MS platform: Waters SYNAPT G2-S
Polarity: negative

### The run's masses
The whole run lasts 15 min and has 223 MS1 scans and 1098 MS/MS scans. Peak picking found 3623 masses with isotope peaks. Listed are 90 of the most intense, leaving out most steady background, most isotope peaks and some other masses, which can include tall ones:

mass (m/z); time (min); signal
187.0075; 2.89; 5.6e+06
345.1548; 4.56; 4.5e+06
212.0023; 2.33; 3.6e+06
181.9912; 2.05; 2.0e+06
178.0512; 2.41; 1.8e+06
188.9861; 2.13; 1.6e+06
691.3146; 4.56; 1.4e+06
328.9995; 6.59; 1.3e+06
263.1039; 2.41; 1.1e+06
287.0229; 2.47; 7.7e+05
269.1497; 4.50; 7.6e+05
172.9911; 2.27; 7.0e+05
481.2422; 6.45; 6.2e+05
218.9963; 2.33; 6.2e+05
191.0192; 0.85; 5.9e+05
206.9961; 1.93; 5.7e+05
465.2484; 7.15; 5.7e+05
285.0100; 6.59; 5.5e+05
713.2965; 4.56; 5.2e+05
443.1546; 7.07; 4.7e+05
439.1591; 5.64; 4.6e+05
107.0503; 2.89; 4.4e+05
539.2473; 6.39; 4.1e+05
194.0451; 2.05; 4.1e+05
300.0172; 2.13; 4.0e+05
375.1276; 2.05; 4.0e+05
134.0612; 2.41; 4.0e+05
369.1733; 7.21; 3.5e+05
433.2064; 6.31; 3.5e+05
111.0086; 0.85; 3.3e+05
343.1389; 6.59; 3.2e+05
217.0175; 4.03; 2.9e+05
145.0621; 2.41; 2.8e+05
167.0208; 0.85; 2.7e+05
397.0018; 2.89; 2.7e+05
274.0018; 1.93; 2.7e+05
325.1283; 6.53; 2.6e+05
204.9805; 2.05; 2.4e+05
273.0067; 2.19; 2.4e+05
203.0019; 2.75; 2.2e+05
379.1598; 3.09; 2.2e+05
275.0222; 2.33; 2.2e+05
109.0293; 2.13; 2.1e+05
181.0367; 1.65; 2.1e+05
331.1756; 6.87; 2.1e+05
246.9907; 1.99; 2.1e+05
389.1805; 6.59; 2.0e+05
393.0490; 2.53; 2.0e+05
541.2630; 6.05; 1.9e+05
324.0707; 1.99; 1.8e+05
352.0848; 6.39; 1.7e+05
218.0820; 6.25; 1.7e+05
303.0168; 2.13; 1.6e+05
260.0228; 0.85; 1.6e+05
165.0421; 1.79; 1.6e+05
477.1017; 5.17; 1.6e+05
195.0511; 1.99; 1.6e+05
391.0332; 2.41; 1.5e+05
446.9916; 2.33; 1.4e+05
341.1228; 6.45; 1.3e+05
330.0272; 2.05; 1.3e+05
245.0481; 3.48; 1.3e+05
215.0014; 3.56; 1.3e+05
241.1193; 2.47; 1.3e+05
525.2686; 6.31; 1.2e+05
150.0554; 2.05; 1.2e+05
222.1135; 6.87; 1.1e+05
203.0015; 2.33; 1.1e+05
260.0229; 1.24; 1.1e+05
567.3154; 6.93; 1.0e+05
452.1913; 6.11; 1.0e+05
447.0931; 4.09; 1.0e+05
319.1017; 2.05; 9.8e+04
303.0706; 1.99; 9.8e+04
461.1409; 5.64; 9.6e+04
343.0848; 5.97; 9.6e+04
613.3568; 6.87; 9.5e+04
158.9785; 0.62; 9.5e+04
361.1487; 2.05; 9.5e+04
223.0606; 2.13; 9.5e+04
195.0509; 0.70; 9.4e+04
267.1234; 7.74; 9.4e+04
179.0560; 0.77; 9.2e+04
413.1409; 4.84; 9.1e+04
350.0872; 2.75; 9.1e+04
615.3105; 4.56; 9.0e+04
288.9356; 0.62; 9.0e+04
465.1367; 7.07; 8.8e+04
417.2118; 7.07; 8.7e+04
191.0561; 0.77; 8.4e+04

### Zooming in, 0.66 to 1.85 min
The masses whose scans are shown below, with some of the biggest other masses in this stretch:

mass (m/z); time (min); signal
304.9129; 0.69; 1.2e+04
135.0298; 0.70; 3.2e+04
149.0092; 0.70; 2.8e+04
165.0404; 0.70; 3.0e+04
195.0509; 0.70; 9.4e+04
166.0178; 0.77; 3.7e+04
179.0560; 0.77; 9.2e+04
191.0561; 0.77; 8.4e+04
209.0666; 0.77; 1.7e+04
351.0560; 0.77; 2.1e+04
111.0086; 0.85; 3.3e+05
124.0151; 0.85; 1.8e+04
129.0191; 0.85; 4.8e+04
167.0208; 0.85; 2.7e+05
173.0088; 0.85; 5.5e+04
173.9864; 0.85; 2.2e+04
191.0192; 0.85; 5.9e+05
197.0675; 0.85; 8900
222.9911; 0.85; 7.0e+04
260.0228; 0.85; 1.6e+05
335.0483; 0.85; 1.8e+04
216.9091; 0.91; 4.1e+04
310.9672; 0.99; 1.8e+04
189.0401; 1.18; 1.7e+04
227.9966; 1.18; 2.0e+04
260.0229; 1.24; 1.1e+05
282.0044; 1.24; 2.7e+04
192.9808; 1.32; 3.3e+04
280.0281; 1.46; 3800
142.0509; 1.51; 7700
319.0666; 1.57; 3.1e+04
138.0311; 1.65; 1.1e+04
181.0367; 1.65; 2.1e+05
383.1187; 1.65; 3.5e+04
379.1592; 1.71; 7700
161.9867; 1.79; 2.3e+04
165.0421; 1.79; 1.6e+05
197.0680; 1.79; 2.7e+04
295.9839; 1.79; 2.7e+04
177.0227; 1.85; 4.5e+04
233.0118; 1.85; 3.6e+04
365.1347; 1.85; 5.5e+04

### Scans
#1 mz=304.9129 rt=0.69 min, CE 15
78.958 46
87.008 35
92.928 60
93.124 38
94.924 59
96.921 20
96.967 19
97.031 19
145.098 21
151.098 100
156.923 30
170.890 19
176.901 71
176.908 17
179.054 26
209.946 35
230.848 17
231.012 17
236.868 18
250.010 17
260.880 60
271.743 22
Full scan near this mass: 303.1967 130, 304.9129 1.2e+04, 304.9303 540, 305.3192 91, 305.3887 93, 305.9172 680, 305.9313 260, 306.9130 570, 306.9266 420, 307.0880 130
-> Reads as inorganic or metal-containing ion. This scan alone may not settle the call. Confidence 0.78.

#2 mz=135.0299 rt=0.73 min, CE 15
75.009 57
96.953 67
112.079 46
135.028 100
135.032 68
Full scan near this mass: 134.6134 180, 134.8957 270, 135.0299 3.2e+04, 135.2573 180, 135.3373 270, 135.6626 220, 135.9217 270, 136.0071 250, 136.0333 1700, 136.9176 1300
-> The ion is C4H7O5-.

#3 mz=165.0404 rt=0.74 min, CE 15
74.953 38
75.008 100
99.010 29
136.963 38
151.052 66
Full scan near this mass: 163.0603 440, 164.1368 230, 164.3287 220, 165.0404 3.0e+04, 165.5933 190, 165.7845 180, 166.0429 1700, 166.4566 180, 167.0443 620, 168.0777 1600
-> Likely formula C5H10O6 ([M-H]-, ion C5H9O6-). Much of the strong signal is not assigned to this ion.

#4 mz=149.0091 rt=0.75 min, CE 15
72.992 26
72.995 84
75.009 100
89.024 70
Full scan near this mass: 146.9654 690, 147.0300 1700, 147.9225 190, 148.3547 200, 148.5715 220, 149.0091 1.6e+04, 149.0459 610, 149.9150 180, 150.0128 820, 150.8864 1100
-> The ion is C4H5O6-. Confidence 1.00.
Fragment ions:
  72.992 = C2HO3- loss of C2H4O3
  75.009 = C2H3O3- loss of C2H2O3

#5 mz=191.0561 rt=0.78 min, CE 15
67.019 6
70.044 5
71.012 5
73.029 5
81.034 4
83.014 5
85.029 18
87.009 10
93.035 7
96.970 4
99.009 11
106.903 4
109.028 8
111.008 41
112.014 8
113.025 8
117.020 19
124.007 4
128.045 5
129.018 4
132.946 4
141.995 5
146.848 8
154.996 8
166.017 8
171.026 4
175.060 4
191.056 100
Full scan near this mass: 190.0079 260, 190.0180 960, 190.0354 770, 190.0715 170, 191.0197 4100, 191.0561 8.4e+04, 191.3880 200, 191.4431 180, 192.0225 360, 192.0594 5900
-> The ion is C7H11O6-. Confidence 0.97.
Fragment ions:
  67.019 = C4H3O-
  73.029 = C3H5O2-
  81.034 = C5H5O-
  83.014 = C4H3O2-
  85.029 = C4H5O2-
  87.009 = C3H3O3-
  93.035 = C6H5O-
  99.009 = C4H3O3- loss of C3H8O3
  109.028 = C6H5O2-
  111.008 = C5H3O3-
  113.025 = C5H5O3- loss of C2H6O3
  117.020 = C4H5O4- loss of C3H6O2
  129.018 = C5H5O4- loss of C2H6O2
  191.056 = C7H11O6- (precursor)

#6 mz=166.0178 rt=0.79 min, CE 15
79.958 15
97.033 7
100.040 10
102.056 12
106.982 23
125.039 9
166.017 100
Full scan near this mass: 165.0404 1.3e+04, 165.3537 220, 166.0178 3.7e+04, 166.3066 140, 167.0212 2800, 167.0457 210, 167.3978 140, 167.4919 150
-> Likely formula C4H9NO4S ([M-H]-, ion C4H8NO4S-). Confidence 0.80.
Possible structures for C4H9NO4S [M-H]- (probability):
  N-Acetyltaurine, CC(=O)NCCS(=O)(=O)O: 0.22
  not listed: 0.78
Fragment ions:
  100.040 = C4H6NO2- loss of H2O2S
  102.056 = C4H8NO2- loss of O2S
  106.982 = C2H3O3S- loss of C2H5NO
  166.017 = C4H8NO4S- (precursor)

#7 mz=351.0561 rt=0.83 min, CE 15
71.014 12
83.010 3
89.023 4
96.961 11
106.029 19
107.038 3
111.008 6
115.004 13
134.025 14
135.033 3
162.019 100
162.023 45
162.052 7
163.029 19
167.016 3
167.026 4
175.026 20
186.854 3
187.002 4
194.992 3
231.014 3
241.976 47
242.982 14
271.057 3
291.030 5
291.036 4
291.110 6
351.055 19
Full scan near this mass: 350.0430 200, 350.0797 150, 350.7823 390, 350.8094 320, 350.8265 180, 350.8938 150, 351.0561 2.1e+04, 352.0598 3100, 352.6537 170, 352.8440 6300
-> The ion is C12H15O12-. This scan alone may not settle the call. Much of the strong signal is not assigned to this ion.

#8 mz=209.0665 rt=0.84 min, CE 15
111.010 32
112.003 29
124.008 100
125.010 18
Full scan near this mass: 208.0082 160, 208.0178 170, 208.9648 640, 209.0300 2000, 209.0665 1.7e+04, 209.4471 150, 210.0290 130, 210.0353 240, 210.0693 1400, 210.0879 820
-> Best ion formula, uncertain: C7H13O7-. This ion alone may not settle the call. Much of the strong signal is not assigned to this ion.

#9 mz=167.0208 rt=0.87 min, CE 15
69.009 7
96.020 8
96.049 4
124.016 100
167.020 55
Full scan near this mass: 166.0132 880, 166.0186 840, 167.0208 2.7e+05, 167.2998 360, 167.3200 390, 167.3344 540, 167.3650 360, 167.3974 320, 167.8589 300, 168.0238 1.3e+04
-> The ion is C5H3N4O3-. Confidence 1.00. Likely class: Imidazopyrimidines.
Fragment ions:
  69.009 = C2HN2O- loss of C3H2N2O2
  96.020 = C3H2N3O- loss of C2HNO2
  124.016 = C4H2N3O2- loss of HNCO
  167.020 = C5H3N4O3- (precursor)

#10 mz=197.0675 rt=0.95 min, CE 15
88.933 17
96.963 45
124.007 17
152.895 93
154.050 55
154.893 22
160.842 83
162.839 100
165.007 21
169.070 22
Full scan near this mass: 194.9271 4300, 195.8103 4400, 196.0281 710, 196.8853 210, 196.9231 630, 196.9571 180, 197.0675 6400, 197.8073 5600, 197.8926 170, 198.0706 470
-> Best ion formula, uncertain: C6H13O7-. This ion alone may not settle the call. Much of the strong signal is not assigned to this ion.

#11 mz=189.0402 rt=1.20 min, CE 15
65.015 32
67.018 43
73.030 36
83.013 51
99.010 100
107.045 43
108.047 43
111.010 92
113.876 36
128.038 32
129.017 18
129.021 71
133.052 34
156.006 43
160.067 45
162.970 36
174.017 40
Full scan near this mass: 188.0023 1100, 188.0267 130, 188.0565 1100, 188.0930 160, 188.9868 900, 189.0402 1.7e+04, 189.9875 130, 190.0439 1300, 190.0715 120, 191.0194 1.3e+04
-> Best ion formula, uncertain: C7H9O6-. Confidence 0.83.
Fragment ions:
  67.018 = C4H3O-
  73.030 = C3H5O2-
  83.013 = C4H3O2-
  99.010 = C4H3O3- loss of C3H6O3
  111.010 = C5H3O3- loss of C2H6O3
  133.052 = C5H9O4- loss of C2O2

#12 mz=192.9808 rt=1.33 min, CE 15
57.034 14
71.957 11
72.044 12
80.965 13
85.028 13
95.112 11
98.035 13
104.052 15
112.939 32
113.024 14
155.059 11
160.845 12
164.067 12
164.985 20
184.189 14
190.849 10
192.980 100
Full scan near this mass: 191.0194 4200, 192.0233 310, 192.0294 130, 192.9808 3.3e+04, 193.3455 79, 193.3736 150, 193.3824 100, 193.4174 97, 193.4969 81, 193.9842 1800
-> The ion is C5H5O6S-. This scan alone may not settle the call.

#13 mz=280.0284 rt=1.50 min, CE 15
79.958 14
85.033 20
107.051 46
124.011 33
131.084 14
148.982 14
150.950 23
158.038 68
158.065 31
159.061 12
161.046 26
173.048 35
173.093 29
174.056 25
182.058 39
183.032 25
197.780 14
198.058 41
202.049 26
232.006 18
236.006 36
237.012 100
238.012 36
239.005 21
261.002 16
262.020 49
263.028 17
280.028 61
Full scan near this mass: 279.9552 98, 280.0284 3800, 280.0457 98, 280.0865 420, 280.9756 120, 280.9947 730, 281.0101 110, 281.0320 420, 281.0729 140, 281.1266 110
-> Best ion formula, uncertain: C12H10NO5S-. Confidence 0.54.
Possible structures for C12H11NO5S [M-H]- (probability):
  6-acetamido-4-hydroxynaphthalene-2-sulfonic acid, CC(=O)Nc1ccc2cc(S(=O)(=O)O)cc(O)c2c1: 0.11
  not listed: 0.89
Fragment ions:
  107.051 = C7H7O-
  174.056 = C10H8NO2-
  198.058 = C12H8NO2- loss of H2O3S
  232.006 = C11H6NO3S- loss of CH4O2
  262.020 = C12H8NO4S- loss of H2O
  280.028 = C12H10NO5S- (precursor)

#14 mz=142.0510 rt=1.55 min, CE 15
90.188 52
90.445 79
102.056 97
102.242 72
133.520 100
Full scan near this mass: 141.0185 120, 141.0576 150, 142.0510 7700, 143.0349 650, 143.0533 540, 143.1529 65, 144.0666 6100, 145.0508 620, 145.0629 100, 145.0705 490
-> The ion is C6H8NO3-. This scan alone may not settle the call. Much of the strong signal is not assigned to this ion.

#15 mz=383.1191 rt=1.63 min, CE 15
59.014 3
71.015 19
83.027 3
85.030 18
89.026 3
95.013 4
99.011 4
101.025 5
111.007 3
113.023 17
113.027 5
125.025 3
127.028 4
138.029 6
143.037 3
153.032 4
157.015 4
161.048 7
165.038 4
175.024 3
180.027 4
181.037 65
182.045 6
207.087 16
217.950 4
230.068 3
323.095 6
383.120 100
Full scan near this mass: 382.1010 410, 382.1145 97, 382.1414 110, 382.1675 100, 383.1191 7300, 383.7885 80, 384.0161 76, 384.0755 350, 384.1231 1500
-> Best ion formula, uncertain: C14H23O12-. Confidence 0.63.
Possible structures for C14H24O12 [M-H]- (probability):
  COCC1OC(OC2C(C(=O)O)OC(O)C(O)C2O)C(O)C(O)C1OC: 0.15
  COC(=O)C1OC(OC2C(O)C(CO)OC(OC)C2O)C(O)C(O)C1O: 0.10
  COC(=O)C1OC(OC)C(O)C(O)C1OC1OC(CO)C(O)C(O)C1O: 0.05
  not listed: 0.70
Fragment ions:
  59.014 = C2H3O2-
  71.015 = C3H3O2-
  85.030 = C4H5O2-
  95.013 = C5H3O2-
  101.025 = C4H5O3-
  125.025 = C6H5O3-
  143.037 = C6H7O4-
  157.015 = C6H5O5-
  175.024 = C6H7O6-
  181.037 = C5H9O7-
  207.087 = C8H15O6-
  383.120 = C14H23O12- (precursor)

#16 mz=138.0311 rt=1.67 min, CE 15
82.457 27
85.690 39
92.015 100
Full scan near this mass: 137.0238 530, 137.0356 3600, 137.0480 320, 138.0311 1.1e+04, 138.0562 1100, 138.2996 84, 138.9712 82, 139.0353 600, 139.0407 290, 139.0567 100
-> The ion is C5H4N3O2-. May be an in-source fragment.

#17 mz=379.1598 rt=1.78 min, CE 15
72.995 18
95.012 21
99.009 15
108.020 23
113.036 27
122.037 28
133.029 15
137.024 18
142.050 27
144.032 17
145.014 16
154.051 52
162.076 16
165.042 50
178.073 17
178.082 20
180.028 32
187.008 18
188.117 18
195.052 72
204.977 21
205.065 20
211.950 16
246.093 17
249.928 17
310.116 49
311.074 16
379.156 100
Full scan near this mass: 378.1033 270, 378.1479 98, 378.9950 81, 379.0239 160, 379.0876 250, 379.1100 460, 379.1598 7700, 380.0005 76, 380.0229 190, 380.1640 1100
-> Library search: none. Formula: undetermined.

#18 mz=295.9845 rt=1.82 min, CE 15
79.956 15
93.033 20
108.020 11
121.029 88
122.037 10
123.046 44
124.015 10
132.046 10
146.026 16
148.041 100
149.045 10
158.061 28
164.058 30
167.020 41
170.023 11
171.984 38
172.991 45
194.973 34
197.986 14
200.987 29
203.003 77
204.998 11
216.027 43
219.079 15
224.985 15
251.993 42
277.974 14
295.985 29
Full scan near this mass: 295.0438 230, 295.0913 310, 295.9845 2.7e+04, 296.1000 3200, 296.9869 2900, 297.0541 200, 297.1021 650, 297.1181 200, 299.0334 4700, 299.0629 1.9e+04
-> Likely formula C9H9NO7S ([M+Na-2H]-, ion C9H7NNaO7S-). This ion alone may not settle the call. Confidence 0.90.
Fragment ions:
  121.029 = C7H5O2-
  123.046 = C7H7O2-
  132.046 = C8H6NO-
  148.041 = C8H6NO2-
  170.023 = C8H5NNaO2-
  172.991 = C6H5O4S-
  194.973 = C6H4NaO4S-
  197.986 = C7H4NO4S- loss of C2H3NaO3
  200.987 = C7H5O5S- loss of C2H2NNaO2
  203.003 = C7H7O5S- loss of C2NNaO2
  216.027 = C9H7NNaO4- loss of SO3
  251.993 = C8H7NNaO5S- loss of CO2
  277.974 = C9H5NNaO6S- loss of H2O
  295.985 = C9H7NNaO7S- (precursor)

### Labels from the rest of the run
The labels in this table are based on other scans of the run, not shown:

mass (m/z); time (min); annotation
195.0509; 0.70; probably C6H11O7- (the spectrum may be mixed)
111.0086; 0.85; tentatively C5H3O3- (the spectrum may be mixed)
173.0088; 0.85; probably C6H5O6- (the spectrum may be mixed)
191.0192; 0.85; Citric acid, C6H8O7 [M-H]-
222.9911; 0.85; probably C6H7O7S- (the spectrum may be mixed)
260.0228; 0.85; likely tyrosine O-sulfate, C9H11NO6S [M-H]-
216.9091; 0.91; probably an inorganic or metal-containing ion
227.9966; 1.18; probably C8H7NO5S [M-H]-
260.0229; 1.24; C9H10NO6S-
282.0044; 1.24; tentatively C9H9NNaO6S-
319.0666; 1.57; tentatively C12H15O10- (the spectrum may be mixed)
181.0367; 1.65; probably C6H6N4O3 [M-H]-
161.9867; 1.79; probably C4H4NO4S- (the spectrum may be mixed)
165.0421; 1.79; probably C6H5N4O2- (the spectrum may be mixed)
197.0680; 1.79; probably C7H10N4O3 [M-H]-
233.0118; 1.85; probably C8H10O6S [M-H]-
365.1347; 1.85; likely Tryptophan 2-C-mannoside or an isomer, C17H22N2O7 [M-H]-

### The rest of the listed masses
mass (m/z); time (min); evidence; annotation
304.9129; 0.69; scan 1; probably an inorganic or metal-containing ion
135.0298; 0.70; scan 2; probably C4H7O5-
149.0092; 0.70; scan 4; C4H5O6-
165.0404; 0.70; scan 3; probably C5H10O6 [M-H]- (the spectrum may be mixed)
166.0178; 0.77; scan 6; probably C4H9NO4S [M-H]-
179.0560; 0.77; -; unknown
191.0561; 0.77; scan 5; C7H11O6-
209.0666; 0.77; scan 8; tentatively C7H13O7- (the spectrum may be mixed)
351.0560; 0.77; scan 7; probably C12H15O12- (the spectrum may be mixed)
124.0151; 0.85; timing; probably an in-source fragment of the molecule that gives 167.0208 (C5H3N4O3-)
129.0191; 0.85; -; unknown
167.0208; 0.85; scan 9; C5H3N4O3-
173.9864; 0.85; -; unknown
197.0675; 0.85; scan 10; tentatively C6H13O7- (the spectrum may be mixed)
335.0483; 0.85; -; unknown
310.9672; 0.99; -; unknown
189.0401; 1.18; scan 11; tentatively C7H9O6-
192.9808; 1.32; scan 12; probably C5H5O6S-
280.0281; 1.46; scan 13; tentatively C12H10NO5S-
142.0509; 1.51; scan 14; probably C6H8NO3- (the spectrum may be mixed)
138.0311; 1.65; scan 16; probably C5H4N3O2-
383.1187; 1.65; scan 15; tentatively C14H23O12-
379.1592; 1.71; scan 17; unknown
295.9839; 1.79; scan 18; probably C9H9NO7S [M+Na-2H]-
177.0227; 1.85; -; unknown